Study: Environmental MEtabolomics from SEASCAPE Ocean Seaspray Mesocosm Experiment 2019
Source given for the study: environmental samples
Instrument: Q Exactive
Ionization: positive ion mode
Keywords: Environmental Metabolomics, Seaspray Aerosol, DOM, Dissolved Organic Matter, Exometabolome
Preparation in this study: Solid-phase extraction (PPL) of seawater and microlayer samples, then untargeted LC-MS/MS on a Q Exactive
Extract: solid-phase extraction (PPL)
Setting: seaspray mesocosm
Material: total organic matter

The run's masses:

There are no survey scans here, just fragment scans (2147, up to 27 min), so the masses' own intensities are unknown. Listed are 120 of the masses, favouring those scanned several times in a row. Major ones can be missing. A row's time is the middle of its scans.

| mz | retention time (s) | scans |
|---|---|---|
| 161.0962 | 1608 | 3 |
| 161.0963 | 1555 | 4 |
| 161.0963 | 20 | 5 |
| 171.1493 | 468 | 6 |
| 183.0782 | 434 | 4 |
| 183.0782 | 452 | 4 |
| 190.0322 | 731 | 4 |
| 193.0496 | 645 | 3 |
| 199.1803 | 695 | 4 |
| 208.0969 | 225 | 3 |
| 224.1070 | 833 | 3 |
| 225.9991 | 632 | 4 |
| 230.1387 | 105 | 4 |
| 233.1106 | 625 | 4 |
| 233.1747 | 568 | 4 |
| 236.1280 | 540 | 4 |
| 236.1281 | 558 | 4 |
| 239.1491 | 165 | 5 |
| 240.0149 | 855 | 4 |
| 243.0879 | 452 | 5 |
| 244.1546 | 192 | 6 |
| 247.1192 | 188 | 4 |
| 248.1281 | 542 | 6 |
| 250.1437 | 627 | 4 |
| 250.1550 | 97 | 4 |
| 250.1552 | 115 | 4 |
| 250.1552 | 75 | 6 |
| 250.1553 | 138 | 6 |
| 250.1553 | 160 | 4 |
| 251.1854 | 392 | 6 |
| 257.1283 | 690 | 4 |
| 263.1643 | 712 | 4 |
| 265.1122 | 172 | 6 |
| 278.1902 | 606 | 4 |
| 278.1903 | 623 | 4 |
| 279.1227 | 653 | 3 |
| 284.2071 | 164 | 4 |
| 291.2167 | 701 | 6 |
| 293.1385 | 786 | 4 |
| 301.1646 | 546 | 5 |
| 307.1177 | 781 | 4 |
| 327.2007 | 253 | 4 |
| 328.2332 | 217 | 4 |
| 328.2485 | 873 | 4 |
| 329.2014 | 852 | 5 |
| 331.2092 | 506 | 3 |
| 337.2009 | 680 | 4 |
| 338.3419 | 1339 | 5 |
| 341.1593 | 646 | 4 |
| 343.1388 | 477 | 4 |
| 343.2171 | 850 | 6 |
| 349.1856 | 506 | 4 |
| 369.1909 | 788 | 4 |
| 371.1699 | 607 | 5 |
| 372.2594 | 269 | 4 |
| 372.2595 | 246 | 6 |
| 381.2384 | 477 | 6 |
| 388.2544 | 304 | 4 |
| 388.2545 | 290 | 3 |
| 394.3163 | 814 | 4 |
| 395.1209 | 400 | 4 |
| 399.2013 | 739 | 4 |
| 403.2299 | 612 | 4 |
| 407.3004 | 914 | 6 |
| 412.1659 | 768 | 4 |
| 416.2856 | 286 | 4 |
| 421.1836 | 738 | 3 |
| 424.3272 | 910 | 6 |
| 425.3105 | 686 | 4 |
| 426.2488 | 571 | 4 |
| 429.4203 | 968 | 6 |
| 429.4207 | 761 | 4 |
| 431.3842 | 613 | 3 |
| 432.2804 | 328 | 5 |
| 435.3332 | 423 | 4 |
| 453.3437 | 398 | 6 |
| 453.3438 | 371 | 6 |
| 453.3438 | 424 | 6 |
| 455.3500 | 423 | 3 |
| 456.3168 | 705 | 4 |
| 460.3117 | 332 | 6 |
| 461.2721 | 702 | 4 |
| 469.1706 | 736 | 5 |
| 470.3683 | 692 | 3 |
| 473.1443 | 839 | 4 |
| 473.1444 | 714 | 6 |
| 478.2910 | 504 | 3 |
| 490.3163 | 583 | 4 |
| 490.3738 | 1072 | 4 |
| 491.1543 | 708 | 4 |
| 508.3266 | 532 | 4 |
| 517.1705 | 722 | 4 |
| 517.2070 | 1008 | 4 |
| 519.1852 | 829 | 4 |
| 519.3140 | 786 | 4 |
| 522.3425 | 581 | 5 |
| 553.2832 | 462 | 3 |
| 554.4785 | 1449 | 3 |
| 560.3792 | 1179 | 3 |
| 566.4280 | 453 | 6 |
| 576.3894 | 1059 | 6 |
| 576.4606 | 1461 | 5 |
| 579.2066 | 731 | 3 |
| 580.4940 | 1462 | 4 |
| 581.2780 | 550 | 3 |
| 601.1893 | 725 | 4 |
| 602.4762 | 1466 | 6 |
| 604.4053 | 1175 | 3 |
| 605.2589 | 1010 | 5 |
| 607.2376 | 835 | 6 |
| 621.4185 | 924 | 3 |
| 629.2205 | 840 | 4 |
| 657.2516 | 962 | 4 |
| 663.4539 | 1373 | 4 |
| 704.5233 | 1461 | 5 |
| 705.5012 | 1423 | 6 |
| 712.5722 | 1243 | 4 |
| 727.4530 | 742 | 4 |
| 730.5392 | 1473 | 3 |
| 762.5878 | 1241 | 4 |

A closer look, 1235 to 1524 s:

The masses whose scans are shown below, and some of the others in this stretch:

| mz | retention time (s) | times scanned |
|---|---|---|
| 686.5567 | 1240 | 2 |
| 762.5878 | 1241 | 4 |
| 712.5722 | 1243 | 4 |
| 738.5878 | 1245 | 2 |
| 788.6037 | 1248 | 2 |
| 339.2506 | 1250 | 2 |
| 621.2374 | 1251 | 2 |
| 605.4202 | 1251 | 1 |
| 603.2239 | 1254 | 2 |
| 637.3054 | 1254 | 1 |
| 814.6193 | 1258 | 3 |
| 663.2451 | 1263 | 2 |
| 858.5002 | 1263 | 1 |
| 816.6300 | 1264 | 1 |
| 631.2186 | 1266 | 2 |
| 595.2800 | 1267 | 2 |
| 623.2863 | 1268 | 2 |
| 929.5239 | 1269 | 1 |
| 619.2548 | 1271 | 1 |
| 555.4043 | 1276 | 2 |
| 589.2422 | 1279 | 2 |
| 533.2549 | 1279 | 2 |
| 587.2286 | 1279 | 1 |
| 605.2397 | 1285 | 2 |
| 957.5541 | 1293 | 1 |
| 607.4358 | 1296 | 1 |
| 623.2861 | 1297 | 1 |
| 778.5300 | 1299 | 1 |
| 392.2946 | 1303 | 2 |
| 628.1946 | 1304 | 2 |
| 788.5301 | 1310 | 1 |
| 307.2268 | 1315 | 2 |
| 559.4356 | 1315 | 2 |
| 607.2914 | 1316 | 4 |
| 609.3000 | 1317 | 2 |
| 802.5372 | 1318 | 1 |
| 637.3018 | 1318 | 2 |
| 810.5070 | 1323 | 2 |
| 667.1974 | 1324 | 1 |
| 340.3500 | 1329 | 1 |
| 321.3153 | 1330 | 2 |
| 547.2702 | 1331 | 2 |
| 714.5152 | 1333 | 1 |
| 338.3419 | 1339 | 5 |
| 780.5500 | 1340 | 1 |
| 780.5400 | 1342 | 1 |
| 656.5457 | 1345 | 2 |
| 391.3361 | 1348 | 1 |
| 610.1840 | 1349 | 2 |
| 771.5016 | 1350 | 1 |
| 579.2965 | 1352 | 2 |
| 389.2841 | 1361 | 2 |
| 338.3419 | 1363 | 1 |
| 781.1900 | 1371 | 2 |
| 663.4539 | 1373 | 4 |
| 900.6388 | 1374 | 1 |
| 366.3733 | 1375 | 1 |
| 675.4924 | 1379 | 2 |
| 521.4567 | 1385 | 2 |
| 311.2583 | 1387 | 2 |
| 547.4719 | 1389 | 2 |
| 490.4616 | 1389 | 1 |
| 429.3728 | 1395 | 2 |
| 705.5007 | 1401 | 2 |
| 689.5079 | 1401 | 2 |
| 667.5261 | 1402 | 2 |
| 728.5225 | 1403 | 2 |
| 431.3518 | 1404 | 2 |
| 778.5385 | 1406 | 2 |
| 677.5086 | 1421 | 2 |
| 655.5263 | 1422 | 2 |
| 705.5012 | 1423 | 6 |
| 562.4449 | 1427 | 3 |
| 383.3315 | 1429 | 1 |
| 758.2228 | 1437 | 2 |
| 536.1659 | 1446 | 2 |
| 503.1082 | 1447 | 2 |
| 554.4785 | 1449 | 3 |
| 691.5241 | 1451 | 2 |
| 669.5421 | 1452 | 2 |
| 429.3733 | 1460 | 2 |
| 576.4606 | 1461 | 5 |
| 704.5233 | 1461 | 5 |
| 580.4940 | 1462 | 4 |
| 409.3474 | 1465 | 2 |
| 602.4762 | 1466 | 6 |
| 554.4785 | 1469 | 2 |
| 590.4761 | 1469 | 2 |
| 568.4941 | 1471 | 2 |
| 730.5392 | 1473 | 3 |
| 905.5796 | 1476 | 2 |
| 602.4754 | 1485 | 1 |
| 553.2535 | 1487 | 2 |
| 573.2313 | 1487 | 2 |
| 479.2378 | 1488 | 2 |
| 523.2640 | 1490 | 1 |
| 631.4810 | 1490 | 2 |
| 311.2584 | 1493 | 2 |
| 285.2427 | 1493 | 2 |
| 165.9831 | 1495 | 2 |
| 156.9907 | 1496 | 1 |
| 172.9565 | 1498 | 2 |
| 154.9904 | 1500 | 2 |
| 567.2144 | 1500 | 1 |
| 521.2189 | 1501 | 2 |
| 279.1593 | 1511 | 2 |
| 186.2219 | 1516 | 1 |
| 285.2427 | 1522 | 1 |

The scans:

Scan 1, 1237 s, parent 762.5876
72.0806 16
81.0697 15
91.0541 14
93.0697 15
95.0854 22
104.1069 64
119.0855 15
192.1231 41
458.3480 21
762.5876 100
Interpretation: Fragments with one fitting formula: 119.0855 C9H11+, 104.1069 C5H14NO+, 95.0854 C7H11+, 93.0697 C7H9+, 91.0541 C7H7+, 81.0697 C6H9+, 72.0806 C4H10N+. Commonly read as 104.1069 (choline), 91.0541 (benzyl or tropylium), though other structures fit. No confident formula. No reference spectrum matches.

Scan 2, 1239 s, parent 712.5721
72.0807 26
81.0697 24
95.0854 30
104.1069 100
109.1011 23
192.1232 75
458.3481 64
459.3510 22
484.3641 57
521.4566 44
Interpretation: Ion formula probably C41H78NO8+.
Peak formulas, by exact mass:
- 521.4566 C33H61O4+
- 484.3641 C27H50NO6+
- 458.3481 C25H48NO6+
- 192.1232 C8H18NO4+
- 109.1011 C8H13+
- 104.1069 C5H14NO+
- 95.0854 C7H11+
- 81.0697 C6H9+
- 72.0807 C4H10N+

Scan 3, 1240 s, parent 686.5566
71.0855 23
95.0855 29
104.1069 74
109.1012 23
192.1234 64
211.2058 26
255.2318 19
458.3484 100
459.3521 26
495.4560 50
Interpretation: Composition C39H76NO8+; not identified further. Estimated probability 0.93.
Peak formulas, by exact mass:
- 458.3484 C25H48NO6+
- 255.2318 C16H31O2+
- 211.2058 C14H27O+
- 192.1234 C8H18NO4+
- 109.1012 C8H13+
- 104.1069 C5H14NO+
- 95.0855 C7H11+
- 71.0855 C5H11+

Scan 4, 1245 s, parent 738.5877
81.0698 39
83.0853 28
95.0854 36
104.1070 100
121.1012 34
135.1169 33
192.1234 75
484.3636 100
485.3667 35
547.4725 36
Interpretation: Ranked ion formulas (unconfirmed): C43H80NO8+ 0.88. The first would be C43H79NO8 as [M+H]+. Under C43H80NO8+: assigned product ions: 547.4725 C35H63O4+, 484.3636 C27H50NO6+, 192.1234 C8H18NO4+, 135.1169 C10H15+, 121.1012 C9H13+, 104.1070 C5H14NO+, 95.0854 C7H11+, 83.0853 C6H11+, 81.0698 C6H9+. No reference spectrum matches.

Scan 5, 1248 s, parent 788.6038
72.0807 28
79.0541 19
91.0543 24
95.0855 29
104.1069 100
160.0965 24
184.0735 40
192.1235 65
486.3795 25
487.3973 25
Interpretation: Fragments with one fitting formula: 160.0965 C7H14NO3+, 104.1069 C5H14NO+, 95.0855 C7H11+, 91.0543 C7H7+, 79.0541 C6H7+, 72.0807 C4H10N+. Commonly read as 104.1069 (choline), 91.0543 (benzyl or tropylium), though other structures fit. No confident formula. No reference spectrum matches.

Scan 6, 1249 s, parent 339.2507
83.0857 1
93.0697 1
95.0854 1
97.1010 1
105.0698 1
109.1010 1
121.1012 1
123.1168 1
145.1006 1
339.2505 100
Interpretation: Tentatively 9,10-Dihydroxystearic acid, CCCCCCCCC(O)C(O)CCCCCCCC(=O)O or a related isomer (C18H36O4, [M+Na]+). Estimated probability 0.55. Class: Fatty Acyls.
Peak formulas, by exact mass:
- 339.2505 C18H36NaO4+ precursor
- 145.1006 C11H13+
- 123.1168 C9H15+
- 121.1012 C9H13+
- 109.1010 C8H13+
- 105.0698 C8H9+
- 97.1010 C7H13+
- 95.0854 C7H11+
- 93.0697 C7H9+
- 83.0857 C6H11+

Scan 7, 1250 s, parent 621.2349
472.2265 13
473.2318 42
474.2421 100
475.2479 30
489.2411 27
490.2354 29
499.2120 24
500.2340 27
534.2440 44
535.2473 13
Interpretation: Ranked ion formulas (unconfirmed): C30H36F3N4O5S+ 0.14. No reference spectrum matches.

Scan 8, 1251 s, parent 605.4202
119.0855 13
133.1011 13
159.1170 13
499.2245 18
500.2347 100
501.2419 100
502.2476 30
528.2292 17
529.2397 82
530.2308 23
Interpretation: Fragments with one fitting formula: 159.1170 C12H15+, 133.1011 C10H13+, 119.0855 C9H11+. No confident formula. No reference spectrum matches.

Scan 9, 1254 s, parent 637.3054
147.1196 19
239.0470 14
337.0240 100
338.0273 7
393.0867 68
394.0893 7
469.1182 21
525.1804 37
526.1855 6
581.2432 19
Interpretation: Ion formula probably C33H51O8P2+. Estimated probability 0.58.
Peak formulas, by exact mass:
- 581.2432 C29H43O8P2+ loss of C4H8
- 525.1804 C25H35O8P2+
- 469.1182 C21H27O8P2+
- 393.0867 C15H23O8P2+
- 337.0240 C11H15O8P2+
- 239.0470 C11H12O4P+
Candidates for C33H50O8P2 [M+H]+, with the chance of each:
- 0.47 CC(C)(C)c1ccc(OP2(=O)OCC3(CO2)COP(=O)(Oc2ccc(C(C)(C)C)cc2C(C)(C)C)OC3)c(C(C)(C)C)c1
- 0.53 not listed

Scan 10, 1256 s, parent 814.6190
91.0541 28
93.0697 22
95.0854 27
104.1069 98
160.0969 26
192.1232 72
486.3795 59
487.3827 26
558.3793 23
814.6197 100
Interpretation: Fragments with one fitting formula: 160.0969 C7H14NO3+, 104.1069 C5H14NO+, 95.0854 C7H11+, 93.0697 C7H9+, 91.0541 C7H7+. Commonly read as 104.1069 (choline), 91.0541 (benzyl or tropylium), though other structures fit. No confident formula. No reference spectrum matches.

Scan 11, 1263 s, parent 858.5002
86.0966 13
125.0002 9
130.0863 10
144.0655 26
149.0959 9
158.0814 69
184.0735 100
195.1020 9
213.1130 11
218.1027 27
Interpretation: Fragments with one fitting formula: 158.0814 C7H12NO3+, 149.0959 C10H13O+, 144.0655 C6H10NO3+, 130.0863 C6H12NO2+, 86.0966 C5H12N+. No confident formula. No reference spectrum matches.

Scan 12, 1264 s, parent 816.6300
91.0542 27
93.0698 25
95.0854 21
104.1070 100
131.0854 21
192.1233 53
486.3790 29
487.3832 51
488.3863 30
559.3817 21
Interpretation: Fragments with one fitting formula: 131.0854 C10H11+, 104.1070 C5H14NO+, 95.0854 C7H11+, 93.0698 C7H9+, 91.0542 C7H7+. Commonly read as 104.1070 (choline), 91.0542 (benzyl or tropylium), though other structures fit. No confident formula. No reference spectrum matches.

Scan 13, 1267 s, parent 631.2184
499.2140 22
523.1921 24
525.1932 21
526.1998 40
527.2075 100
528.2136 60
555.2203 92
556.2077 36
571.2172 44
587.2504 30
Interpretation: Ion formula probably C36H31N4O7+. This scan alone may not settle the call.

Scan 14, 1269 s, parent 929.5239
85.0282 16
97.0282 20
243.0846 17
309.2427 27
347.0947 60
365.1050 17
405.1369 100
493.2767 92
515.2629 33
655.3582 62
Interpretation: Fragments with one fitting formula: 97.0282 C5H5O2+, 85.0282 C4H5O2+. No confident formula. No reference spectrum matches.

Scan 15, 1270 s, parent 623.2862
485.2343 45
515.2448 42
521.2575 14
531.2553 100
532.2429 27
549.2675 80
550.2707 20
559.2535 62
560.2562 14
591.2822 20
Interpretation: Ion formula probably C36H39N4O6+.

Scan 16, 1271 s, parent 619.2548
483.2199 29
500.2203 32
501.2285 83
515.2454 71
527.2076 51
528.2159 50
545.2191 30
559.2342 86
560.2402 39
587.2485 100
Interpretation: Ion C36H35N4O6+, likely [M+H]+ of C36H34N4O6; structure open. Estimated probability 0.87. Class: Tetrapyrroles and derivatives. This scan alone may not settle the call.
Peak formulas, by exact mass:
- 559.2342 C34H31N4O4+ loss of C2H4O2
- 545.2191 C33H29N4O4+ loss of C3H6O2
- 528.2159 C35H30NO4+ loss of CH5N3O2
- 527.2076 C33H27N4O3+ loss of C3H8O3
- 483.2199 C34H29NO2+•
Candidates for C36H34N4O6 [M+H]+, with the chance of each:
- 0.07 C=CC1=C(C)C2=NC1=CC1=NC(=CC3=NC4=C(C5=NC(=C2)C(C)=C5CCC(=O)OC)C(C(=O)OC)OC(=O)C4=C3C)C(CC)=C1C (in silico)
- 0.03 C=Cc1c(C)c2cc3nc(cc4[nH]c(cc5nc(cc1[nH]2)C(C)=C5CC)cc4C(=O)O)C1(C)C3=CC=C(C(=O)OC)C1C(=O)OC (in silico)
- 0.90 not listed

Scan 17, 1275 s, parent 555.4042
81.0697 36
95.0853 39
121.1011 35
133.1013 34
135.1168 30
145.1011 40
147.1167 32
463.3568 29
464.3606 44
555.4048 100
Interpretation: Ion formula probably C35H55O5+. Estimated probability 0.78.
Peak formulas, by exact mass:
- 555.4048 C35H55O5+ precursor
- 463.3568 C32H47O2+ loss of C3H8O3
- 147.1167 C11H15+
- 145.1011 C11H13+
- 135.1168 C10H15+
- 133.1013 C10H13+
- 121.1011 C9H13+
- 95.0853 C7H11+
- 81.0697 C6H9+

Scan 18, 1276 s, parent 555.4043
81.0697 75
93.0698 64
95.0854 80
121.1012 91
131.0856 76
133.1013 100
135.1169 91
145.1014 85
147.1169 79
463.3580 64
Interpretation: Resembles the [M+H-H2O]+ spectrum of Alisol F 24-acetate (CC(=O)OC(C1CC(C)C2=C3CC(O)C4C5(C)CCC(=O)C(C)(C)C5CCC4(C)C3(C)CC2O1)C(C)(C)O, m/z 513.3575); the precursor differs by +C3H6. That gives C35H55O5+. The scaffold is a hypothesis.
Peak formulas, by exact mass:
- 147.1169 C11H15+
- 145.1014 C11H13+
- 135.1169 C10H15+
- 133.1013 C10H13+
- 131.0856 C10H11+
- 121.1012 C9H13+
- 95.0854 C7H11+
- 93.0698 C7H9+
- 81.0697 C6H9+

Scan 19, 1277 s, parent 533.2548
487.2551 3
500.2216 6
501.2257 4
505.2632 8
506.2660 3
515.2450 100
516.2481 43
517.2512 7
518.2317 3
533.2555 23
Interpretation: Ion formula probably C33H33N4O3+. Estimated probability 0.60.
Peak formulas, by exact mass:
- 533.2555 C33H33N4O3+ precursor
- 515.2450 C33H31N4O2+ loss of H2O

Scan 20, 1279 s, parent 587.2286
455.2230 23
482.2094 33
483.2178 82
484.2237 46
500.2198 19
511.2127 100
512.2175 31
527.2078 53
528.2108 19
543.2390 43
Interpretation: Ion formula probably C35H31N4O5+. This scan alone may not settle the call. Estimated probability 0.73.
Peak formulas, by exact mass:
- 543.2390 C34H31N4O3+ loss of CO2
- 527.2078 C33H27N4O3+ loss of C2H4O2
- 511.2127 C33H27N4O2+ loss of C2H4O3
- 500.2198 C32H28N4O2+•
Candidates for C35H30N4O5 [M+H]+, with the chance of each:
- 0.27 C=CC1=C(C)c2cc3[nH]c(c(C=CC(=O)O)c3C)c3c4nc(cc5[nH]c(cc1n2)c(C)c5C=C)C(C)=C4C(=O)C3C(=O)OC
- 0.73 not listed

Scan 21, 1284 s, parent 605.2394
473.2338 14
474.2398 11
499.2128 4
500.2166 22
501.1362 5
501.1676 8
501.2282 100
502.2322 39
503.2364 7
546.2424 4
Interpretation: Ion formula probably C35H33N4O6+. Estimated probability 0.54. Class: Tetrapyrroles and derivatives.
Peak formulas, by exact mass:
- 500.2166 C29H30N3O5+
- 474.2398 C31H30N4O+•
Candidates for C35H32N4O6 [M+H]+, with the chance of each:
- 0.42 C=Cc1c(C)c2cc3nc(c4c5[nH]c(cc6nc(cc1[nH]2)C(C)=C6CC)c(C)c5C(=O)C4(O)C(=O)OC)C(C=CC(=O)O)=C3C
- 0.58 not listed

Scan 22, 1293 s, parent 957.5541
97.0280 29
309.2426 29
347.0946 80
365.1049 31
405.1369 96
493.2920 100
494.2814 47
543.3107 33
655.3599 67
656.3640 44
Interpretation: Fragments with one fitting formula: 97.0280 C5H5O2+. No confident formula. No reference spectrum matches.

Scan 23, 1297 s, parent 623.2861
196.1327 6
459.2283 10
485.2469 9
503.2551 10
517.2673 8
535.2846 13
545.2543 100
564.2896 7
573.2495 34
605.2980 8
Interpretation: Ion formula probably C36H39N4O6+. Estimated probability 0.60. Class: Tetrapyrroles and derivatives.
Peak formulas, by exact mass:
- 573.2495 C35H33N4O4+
- 545.2543 C34H33N4O3+ loss of C2H6O3
- 535.2846 C34H37N3O3+•
- 503.2551 C30H35N2O5+
- 459.2283 C28H31N2O4+
- 196.1327 C11H18NO2+
Candidates for C36H38N4O6 [M+H]+, with the chance of each:
- 0.05 C=Cc1c(C)c2cc3nc(cc4nc(cc5[nH]c(cc1[nH]2)c(C)c5C(C)OC(C)=O)C(C)=C4CCC(=O)O)C(CCC(=O)O)=C3C
- 0.05 C=Cc1c(C)c2cc3nc(cc4nc(cc5[nH]c(cc1[nH]2)c(C)c5CCC(=O)O)C(CCC(=O)O)=C4C)C(C)=C3C(C)OC(C)=O
- 0.90 not listed

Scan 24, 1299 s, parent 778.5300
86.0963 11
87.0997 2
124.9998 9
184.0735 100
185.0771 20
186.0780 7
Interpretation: A weak lead: PC 36:7, C44H74NO8P, [M+H]+. The selected precursor is its M+2 isotope peak. Estimated probability 0.55.

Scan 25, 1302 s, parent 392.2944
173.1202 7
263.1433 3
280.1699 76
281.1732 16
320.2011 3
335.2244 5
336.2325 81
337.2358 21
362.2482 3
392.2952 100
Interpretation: Ion C27H38NO+, likely [M+H]+ of C27H37NO; structure open. Estimated probability 0.79.
Peak formulas, by exact mass:
- 392.2952 C27H38NO+ precursor
- 336.2325 C23H30NO+ loss of C4H8
- 280.1699 C19H22NO+

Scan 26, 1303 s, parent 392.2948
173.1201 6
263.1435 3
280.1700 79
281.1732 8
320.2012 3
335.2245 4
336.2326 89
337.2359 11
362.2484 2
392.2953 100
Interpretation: Ion C27H38NO+, likely [M+H]+ of C27H37NO; structure open. Estimated probability 0.81.
Peak formulas, by exact mass:
- 392.2953 C27H38NO+ precursor
- 336.2326 C23H30NO+ loss of C4H8
- 280.1700 C19H22NO+

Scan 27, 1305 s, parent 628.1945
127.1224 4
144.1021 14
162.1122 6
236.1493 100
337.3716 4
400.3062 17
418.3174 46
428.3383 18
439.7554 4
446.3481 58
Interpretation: Fragments with one fitting formula: 162.1122 C7H16NO3+, 144.1021 C7H14NO2+. No confident formula. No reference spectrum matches.

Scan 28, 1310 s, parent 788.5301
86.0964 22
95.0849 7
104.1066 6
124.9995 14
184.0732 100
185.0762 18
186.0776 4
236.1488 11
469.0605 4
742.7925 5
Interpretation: Fragments with one fitting formula: 104.1066 C5H14NO+, 95.0849 C7H11+, 86.0964 C5H12N+. No confident formula. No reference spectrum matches.

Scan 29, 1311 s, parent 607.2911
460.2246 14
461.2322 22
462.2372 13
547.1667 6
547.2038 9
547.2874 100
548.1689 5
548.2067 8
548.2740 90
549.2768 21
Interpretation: Ion C36H39N4O5+, likely [M+H]+ of C36H38N4O5; structure open.

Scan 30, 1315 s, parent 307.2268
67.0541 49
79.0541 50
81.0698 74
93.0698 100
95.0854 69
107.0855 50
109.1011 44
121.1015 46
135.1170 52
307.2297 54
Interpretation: A weak lead: MG 16:3, C19H32O4, [M+H-H2O]+. Estimated probability 0.58.
Peak formulas, by exact mass:
- 307.2297 C19H31O3+ precursor
- 135.1170 C10H15+
- 121.1015 C9H13+
- 109.1011 C8H13+
- 107.0855 C8H11+
- 95.0854 C7H11+
- 93.0698 C7H9+
- 81.0698 C6H9+
- 79.0541 C6H7+
- 67.0541 C5H7+

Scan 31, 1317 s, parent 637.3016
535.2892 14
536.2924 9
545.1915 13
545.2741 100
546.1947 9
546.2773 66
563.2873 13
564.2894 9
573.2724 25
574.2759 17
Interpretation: Ion C37H41N4O6+, likely [M+H]+ of C37H40N4O6; structure open. Estimated probability 0.91. Class: Tetrapyrroles and derivatives. This scan alone may not settle the call.
Peak formulas, by exact mass:
- 545.2741 C31H37N4O5+ loss of C6H4O
Candidates for C37H40N4O6 [M+H]+, with the chance of each:
- 0.30 C=Cc1c(C)c2cc3[nH]c(cc4nc(c(CC(=O)OC)c5nc(cc1[nH]2)C(C)=C5C(=O)OC)C(CCC(=O)OC)C4C)c(C)c3C=C
- 0.03 C=Cc1cc2cc3[nH]c(cc4nc(cc5nc(cc1[nH]2)C(C)=C5CCC(=O)OC)C(CCC(=O)OC)=C4C)c(C)c3CCC(=O)OC
- 0.67 not listed

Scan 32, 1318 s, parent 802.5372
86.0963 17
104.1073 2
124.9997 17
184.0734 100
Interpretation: Ion formula probably C44H78NNaO8P+. Estimated probability 0.87. Class: Glycerophospholipids.
Peak formulas, by exact mass:
- 86.0963 C5H12N+

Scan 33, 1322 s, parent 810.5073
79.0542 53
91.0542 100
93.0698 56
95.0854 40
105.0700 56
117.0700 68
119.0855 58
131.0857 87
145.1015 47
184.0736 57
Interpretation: Composition C47H73NO8P+; not identified further. Estimated probability 0.97. Class: Glycerophospholipids.
Peak formulas, by exact mass:
- 184.0736 C5H15NO4P+
- 145.1015 C11H13+
- 131.0857 C10H11+
- 119.0855 C9H11+
- 117.0700 C9H9+
- 105.0700 C8H9+
- 95.0854 C7H11+
- 93.0698 C7H9+
- 91.0542 C7H7+
- 79.0542 C6H7+

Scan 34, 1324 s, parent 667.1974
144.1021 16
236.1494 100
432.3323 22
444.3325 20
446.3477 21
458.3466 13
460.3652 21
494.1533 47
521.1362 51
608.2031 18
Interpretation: Fragments with one fitting formula: 144.1021 C7H14NO2+. No confident formula. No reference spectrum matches.

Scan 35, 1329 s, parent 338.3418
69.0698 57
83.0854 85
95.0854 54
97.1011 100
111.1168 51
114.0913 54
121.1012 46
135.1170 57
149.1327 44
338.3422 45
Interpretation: Lipid FA 22:1 amide (C22H43NO, [M+H]+), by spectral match. Compound class: fatty acid amide.
Peak formulas, by exact mass:
- 338.3422 C22H44NO+ precursor
- 149.1327 C11H17+
- 135.1170 C10H15+
- 121.1012 C9H13+
- 114.0913 C6H12NO+
- 111.1168 C8H15+
- 97.1011 C7H13+
- 95.0854 C7H11+
- 83.0854 C6H11+
- 69.0698 C5H9+

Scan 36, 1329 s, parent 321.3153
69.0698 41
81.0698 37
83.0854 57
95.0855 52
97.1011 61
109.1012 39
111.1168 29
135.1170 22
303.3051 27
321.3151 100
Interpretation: Composition C22H41O+; not identified further. Estimated probability 1.00. Class: Fatty Acyls.
Peak formulas, by exact mass:
- 321.3151 C22H41O+ precursor
- 303.3051 C22H39+ loss of H2O
- 135.1170 C10H15+
- 111.1168 C8H15+
- 109.1012 C8H13+
- 97.1011 C7H13+
- 95.0855 C7H11+
- 83.0854 C6H11+
- 81.0698 C6H9+
- 69.0698 C5H9+

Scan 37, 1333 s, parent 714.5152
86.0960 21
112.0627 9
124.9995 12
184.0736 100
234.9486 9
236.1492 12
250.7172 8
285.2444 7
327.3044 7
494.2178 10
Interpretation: Fragments with one fitting formula: 86.0960 C5H12N+. No confident formula. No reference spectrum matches.

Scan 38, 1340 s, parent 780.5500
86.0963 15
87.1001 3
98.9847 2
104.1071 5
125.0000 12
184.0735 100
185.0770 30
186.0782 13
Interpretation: Ion formula probably C42H80NNaO8P+. This ion alone may not settle the call. Estimated probability 0.69.
Peak formulas, by exact mass:
- 104.1071 C5H14NO+
- 86.0963 C5H12N+

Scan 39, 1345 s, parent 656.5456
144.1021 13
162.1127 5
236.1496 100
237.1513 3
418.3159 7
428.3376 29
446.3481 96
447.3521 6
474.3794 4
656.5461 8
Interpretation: Level 3: DGTS 28:0 | C38H73NO7 | [M+H]+. Sum composition; the individual chains are not resolved.
Peak formulas, by exact mass:
- 656.5461 C38H74NO7+ precursor
- 446.3481 C24H48NO6+
- 428.3376 C24H46NO5+
- 418.3159 C22H44NO6+
- 236.1496 C10H22NO5+
- 162.1127 C7H16NO3+
- 144.1021 C7H14NO2+

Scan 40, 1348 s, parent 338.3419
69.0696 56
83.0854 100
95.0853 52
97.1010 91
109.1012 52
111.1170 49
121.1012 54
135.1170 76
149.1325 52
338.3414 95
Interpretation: [M+H]+ of FA 22:1 amide, C22H43NO; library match, given at the level the spectrum supports. Compound class: fatty acid amide.
Peak formulas, by exact mass:
- 338.3414 C22H44NO+ precursor
- 149.1325 C11H17+
- 135.1170 C10H15+
- 121.1012 C9H13+
- 111.1170 C8H15+
- 109.1012 C8H13+
- 97.1010 C7H13+
- 95.0853 C7H11+
- 83.0854 C6H11+
- 69.0696 C5H9+

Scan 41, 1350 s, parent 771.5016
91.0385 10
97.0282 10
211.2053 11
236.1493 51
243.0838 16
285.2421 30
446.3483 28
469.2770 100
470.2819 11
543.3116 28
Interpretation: Fragments with one fitting formula: 97.0282 C5H5O2+, 91.0385 C3H7O3+. No confident formula. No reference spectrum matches.

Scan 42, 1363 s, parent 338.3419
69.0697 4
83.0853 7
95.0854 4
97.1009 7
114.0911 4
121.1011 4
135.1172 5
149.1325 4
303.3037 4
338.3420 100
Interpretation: [M+H]+ of FA 22:1 amide, C22H43NO; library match, given at the level the spectrum supports. Belongs to fatty acid amide.
Peak formulas, by exact mass:
- 338.3420 C22H44NO+ precursor
- 303.3037 C22H39+ loss of H2O + NH3
- 149.1325 C11H17+
- 135.1172 C10H15+
- 121.1011 C9H13+
- 114.0911 C6H12NO+
- 97.1009 C7H13+
- 95.0854 C7H11+
- 83.0853 C6H11+
- 69.0697 C5H9+

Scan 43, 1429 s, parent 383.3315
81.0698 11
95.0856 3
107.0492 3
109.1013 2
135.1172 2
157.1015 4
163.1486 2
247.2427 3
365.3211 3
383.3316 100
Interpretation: Ion C27H43O+, likely [M+H]+ of C27H42O; structure open. Estimated probability 0.83. Class: Steroids and steroid derivatives.
Peak formulas, by exact mass:
- 383.3316 C27H43O+ precursor
- 365.3211 C27H41+ loss of H2O
- 247.2427 C18H31+
- 163.1486 C12H19+
- 157.1015 C12H13+
- 135.1172 C10H15+
- 109.1013 C8H13+
- 107.0492 C7H7O+
- 95.0856 C7H11+
- 81.0698 C6H9+
Candidates for C27H42O [M+H]+, with the chance of each:
- 0.28 3,5-cholestadien-7-one, CC(C)CCCC(C)C1CCC2C3C(=O)C=C4C=CCCC4(C)C3CCC12C
- 0.16 CC(C)CCCC(C)C1CCC2C3=CC=C4CC(=O)CCC4(C)C3CCC21C
- 0.56 not listed

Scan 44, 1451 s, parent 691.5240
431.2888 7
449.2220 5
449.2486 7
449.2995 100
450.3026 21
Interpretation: Ion C38H72N2NaO7+, likely [M+Na]+ of C38H72N2O7; structure open. Estimated probability 0.91.
Peak formulas, by exact mass:
- 449.2995 C23H42N2NaO5+
- 431.2888 C23H40N2NaO4+
Candidates for C38H72N2O7 [M+Na]+, with the chance of each:
- 0.10 CC(C)CCCCCCCCCCCC(=O)OC(CCCCCCCCCCCC(C)C)CC(=O)NCCC(=O)NC(CO)C(=O)O
- 0.10 COC(=O)C(CO)NC(=O)CNC(=O)CC(CCCCCCCCCCCC(C)C)OC(=O)CCCCCCCCCCCC(C)C (in silico)
- 0.04 CC(C)CCCCCCCCCCCC(=O)OC(CCCCCCCCCCCC(C)C)CC(=O)NCC(=O)NC(C(=O)O)C(C)O
- 0.03 CC(C)CCCCCCCCCCCCC(CC(=O)NCC(=O)NC(CO)C(=O)O)OC(=O)CCCCCCCCCCCC(C)C (in silico)
- 0.73 not listed

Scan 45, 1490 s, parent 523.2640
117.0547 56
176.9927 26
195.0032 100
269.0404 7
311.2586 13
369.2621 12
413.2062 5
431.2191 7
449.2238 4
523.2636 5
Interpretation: Ion C22H45NaO10P+, likely [M+Na]+ of C22H45O10P; structure open. Estimated probability 0.96. Class: Glycerophospholipids.
Peak formulas, by exact mass:
- 523.2636 C22H45NaO10P+ precursor
- 431.2191 C21H36O7P+
- 311.2586 C19H35O3+
- 269.0404 C6H15NaO8P+
- 195.0032 C3H9NaO6P+
- 176.9927 C3H7NaO5P+
- 117.0547 C5H9O3+

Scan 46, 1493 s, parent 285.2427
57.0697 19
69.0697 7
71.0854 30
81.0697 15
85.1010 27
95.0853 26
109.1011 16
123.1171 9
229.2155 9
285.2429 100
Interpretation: Composition C17H33O3+; not identified further. Estimated probability 1.00. Class: Glycerolipids.
Peak formulas, by exact mass:
- 285.2429 C17H33O3+ precursor
- 229.2155 C14H29O2+ loss of C3H4O
- 123.1171 C9H15+
- 109.1011 C8H13+
- 95.0853 C7H11+
- 85.1010 C6H13+
- 81.0697 C6H9+
- 71.0854 C5H11+
- 69.0697 C5H9+
- 57.0697 C4H9+

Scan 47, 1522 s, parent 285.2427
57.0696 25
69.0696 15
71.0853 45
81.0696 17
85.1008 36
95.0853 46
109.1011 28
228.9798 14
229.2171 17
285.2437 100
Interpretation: Composition C17H33O3+; not identified further. Estimated probability 1.00. Class: Glycerolipids.
Peak formulas, by exact mass:
- 285.2437 C17H33O3+ precursor
- 109.1011 C8H13+
- 95.0853 C7H11+
- 85.1008 C6H13+
- 81.0696 C6H9+
- 71.0853 C5H11+
- 69.0696 C5H9+
- 57.0696 C4H9+

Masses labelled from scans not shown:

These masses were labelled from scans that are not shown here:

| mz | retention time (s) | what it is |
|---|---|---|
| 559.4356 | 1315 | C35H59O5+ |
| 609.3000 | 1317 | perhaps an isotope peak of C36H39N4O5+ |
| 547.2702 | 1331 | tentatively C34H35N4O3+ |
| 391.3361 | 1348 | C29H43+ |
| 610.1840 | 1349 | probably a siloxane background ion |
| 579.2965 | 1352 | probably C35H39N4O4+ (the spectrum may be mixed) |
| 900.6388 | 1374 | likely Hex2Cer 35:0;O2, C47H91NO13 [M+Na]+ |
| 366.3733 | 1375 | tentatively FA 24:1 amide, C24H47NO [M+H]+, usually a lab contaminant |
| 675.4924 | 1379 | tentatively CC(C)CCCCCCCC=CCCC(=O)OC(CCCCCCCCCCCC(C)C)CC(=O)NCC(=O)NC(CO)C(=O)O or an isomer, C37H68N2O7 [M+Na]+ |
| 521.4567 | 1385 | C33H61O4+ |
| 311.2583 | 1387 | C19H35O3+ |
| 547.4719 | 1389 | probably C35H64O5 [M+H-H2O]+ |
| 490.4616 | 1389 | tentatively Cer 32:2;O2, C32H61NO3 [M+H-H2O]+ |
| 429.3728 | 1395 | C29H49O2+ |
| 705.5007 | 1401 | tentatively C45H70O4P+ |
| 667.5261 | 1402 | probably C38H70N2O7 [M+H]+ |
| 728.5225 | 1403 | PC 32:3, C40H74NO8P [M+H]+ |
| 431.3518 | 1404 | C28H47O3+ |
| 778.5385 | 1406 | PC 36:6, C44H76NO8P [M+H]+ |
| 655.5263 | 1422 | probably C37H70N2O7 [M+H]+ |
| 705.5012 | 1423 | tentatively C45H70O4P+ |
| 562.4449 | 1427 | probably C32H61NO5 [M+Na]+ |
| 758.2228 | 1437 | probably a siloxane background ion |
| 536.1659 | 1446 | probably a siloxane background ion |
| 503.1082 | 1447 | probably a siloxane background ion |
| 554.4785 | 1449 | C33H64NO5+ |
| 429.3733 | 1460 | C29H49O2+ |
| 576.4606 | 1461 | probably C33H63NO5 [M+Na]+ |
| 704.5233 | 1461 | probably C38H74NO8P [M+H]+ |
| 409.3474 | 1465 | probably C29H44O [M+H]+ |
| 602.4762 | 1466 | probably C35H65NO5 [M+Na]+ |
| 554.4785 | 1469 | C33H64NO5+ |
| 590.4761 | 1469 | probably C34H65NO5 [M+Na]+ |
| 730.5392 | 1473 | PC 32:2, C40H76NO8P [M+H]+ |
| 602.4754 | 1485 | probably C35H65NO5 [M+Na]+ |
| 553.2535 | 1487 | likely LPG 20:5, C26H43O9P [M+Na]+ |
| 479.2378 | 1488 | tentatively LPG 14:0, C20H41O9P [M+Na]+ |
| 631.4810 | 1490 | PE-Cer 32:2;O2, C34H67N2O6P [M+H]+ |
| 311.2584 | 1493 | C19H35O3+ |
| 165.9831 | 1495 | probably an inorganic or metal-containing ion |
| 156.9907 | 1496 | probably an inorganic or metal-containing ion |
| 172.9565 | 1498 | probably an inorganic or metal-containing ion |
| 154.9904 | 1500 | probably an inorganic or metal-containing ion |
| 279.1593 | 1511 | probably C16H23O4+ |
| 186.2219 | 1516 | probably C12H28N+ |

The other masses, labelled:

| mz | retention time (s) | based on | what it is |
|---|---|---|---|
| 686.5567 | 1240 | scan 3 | C39H76NO8+ |
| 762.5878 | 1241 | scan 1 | unknown |
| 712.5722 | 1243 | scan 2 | tentatively C41H78NO8+ |
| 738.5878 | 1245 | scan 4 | unknown |
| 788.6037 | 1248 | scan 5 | unknown |
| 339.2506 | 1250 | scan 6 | tentatively 9,10-Dihydroxystearic acid or an isomer, C18H36O4 [M+Na]+ |
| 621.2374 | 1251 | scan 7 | unknown |
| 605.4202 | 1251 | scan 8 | unknown |
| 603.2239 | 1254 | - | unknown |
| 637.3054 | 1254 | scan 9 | tentatively C33H51O8P2+ |
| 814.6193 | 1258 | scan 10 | unknown |
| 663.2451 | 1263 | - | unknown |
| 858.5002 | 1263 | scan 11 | unknown |
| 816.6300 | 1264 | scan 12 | unknown |
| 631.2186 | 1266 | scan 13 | tentatively C36H31N4O7+ |
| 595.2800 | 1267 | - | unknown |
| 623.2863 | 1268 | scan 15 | tentatively C36H39N4O6+ |
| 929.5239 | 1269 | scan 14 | unknown |
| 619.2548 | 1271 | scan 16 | probably C36H34N4O6 [M+H]+ |
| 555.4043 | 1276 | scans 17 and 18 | tentatively C35H55O5+ |
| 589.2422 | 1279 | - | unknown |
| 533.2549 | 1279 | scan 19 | tentatively C33H33N4O3+ |
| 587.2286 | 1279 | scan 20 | tentatively C35H31N4O5+ |
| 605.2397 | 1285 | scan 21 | tentatively C35H33N4O6+ |
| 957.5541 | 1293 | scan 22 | unknown |
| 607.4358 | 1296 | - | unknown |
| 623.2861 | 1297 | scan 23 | tentatively C36H39N4O6+ |
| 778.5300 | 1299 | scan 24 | perhaps an isotope peak of C44H75NO8P+ |
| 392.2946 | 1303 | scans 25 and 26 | probably C27H37NO [M+H]+ |
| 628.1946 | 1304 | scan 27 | unknown |
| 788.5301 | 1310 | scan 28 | unknown |
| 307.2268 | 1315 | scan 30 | tentatively MG 16:3, C19H32O4 [M+H-H2O]+ |
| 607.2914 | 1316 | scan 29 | probably C36H38N4O5 [M+H]+ |
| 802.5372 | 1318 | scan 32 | tentatively C44H78NNaO8P+ |
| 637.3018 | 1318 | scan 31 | probably C37H40N4O6 [M+H]+ |
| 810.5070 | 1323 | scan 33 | C47H73NO8P+ |
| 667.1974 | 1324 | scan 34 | unknown |
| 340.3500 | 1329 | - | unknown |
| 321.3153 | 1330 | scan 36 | C22H41O+ |
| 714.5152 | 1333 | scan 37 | unknown |
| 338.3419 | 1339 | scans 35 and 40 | putatively FA 22:1 amide, C22H43NO [M+H]+, usually a lab contaminant |
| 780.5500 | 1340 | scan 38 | tentatively C42H80NNaO8P+ |
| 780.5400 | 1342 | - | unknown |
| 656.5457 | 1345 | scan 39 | DGTS 28:0, C38H73NO7 [M+H]+ |
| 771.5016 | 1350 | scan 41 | unknown |
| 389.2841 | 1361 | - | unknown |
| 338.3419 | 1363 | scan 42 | putatively FA 22:1 amide, C22H43NO [M+H]+, usually a lab contaminant |
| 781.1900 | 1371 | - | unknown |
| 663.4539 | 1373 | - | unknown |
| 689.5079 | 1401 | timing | probably [M+Na]+ of the molecule that gives 667.5261 (C38H70N2O7) |
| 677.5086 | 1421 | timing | probably [M+Na]+ of the molecule that gives 655.5263 (C37H70N2O7) |
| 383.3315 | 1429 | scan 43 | probably C27H42O [M+H]+ |
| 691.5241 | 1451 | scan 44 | probably C38H72N2O7 [M+Na]+ |
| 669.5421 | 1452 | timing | probably [M+H]+ of the molecule that gives 691.5241 (C38H72N2O7) |
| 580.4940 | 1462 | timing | probably [M+H]+ of the molecule that gives 602.4762 (C35H65NO5) |
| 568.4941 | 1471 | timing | probably [M+H]+ of the molecule that gives 590.4761 (C34H65NO5) |
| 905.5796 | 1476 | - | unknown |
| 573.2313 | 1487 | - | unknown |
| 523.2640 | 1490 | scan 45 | probably C22H45O10P [M+Na]+ |
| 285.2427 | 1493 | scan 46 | C17H33O3+ |
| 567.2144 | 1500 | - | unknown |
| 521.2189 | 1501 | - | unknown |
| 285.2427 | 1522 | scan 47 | C17H33O3+ |

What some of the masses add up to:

- At 1402 s, 2 masses probably come from one molecule, C38H70N2O7: 667.5261 [M+H]+ and 689.5079 [M+Na]+.
- At 1422 s, 2 masses probably come from one molecule, C37H70N2O7: 655.5263 [M+H]+ and 677.5086 [M+Na]+.
- At 1451 s, 2 masses probably come from one molecule, C38H72N2O7: 691.5241 [M+Na]+ and 669.5421 [M+H]+.
- At 1466 s, 2 masses probably come from one molecule, C35H65NO5: 602.4762 [M+Na]+ and 580.4940 [M+H]+.
- At 1469 s, 2 masses probably come from one molecule, C34H65NO5: 590.4761 [M+Na]+ and 568.4941 [M+H]+.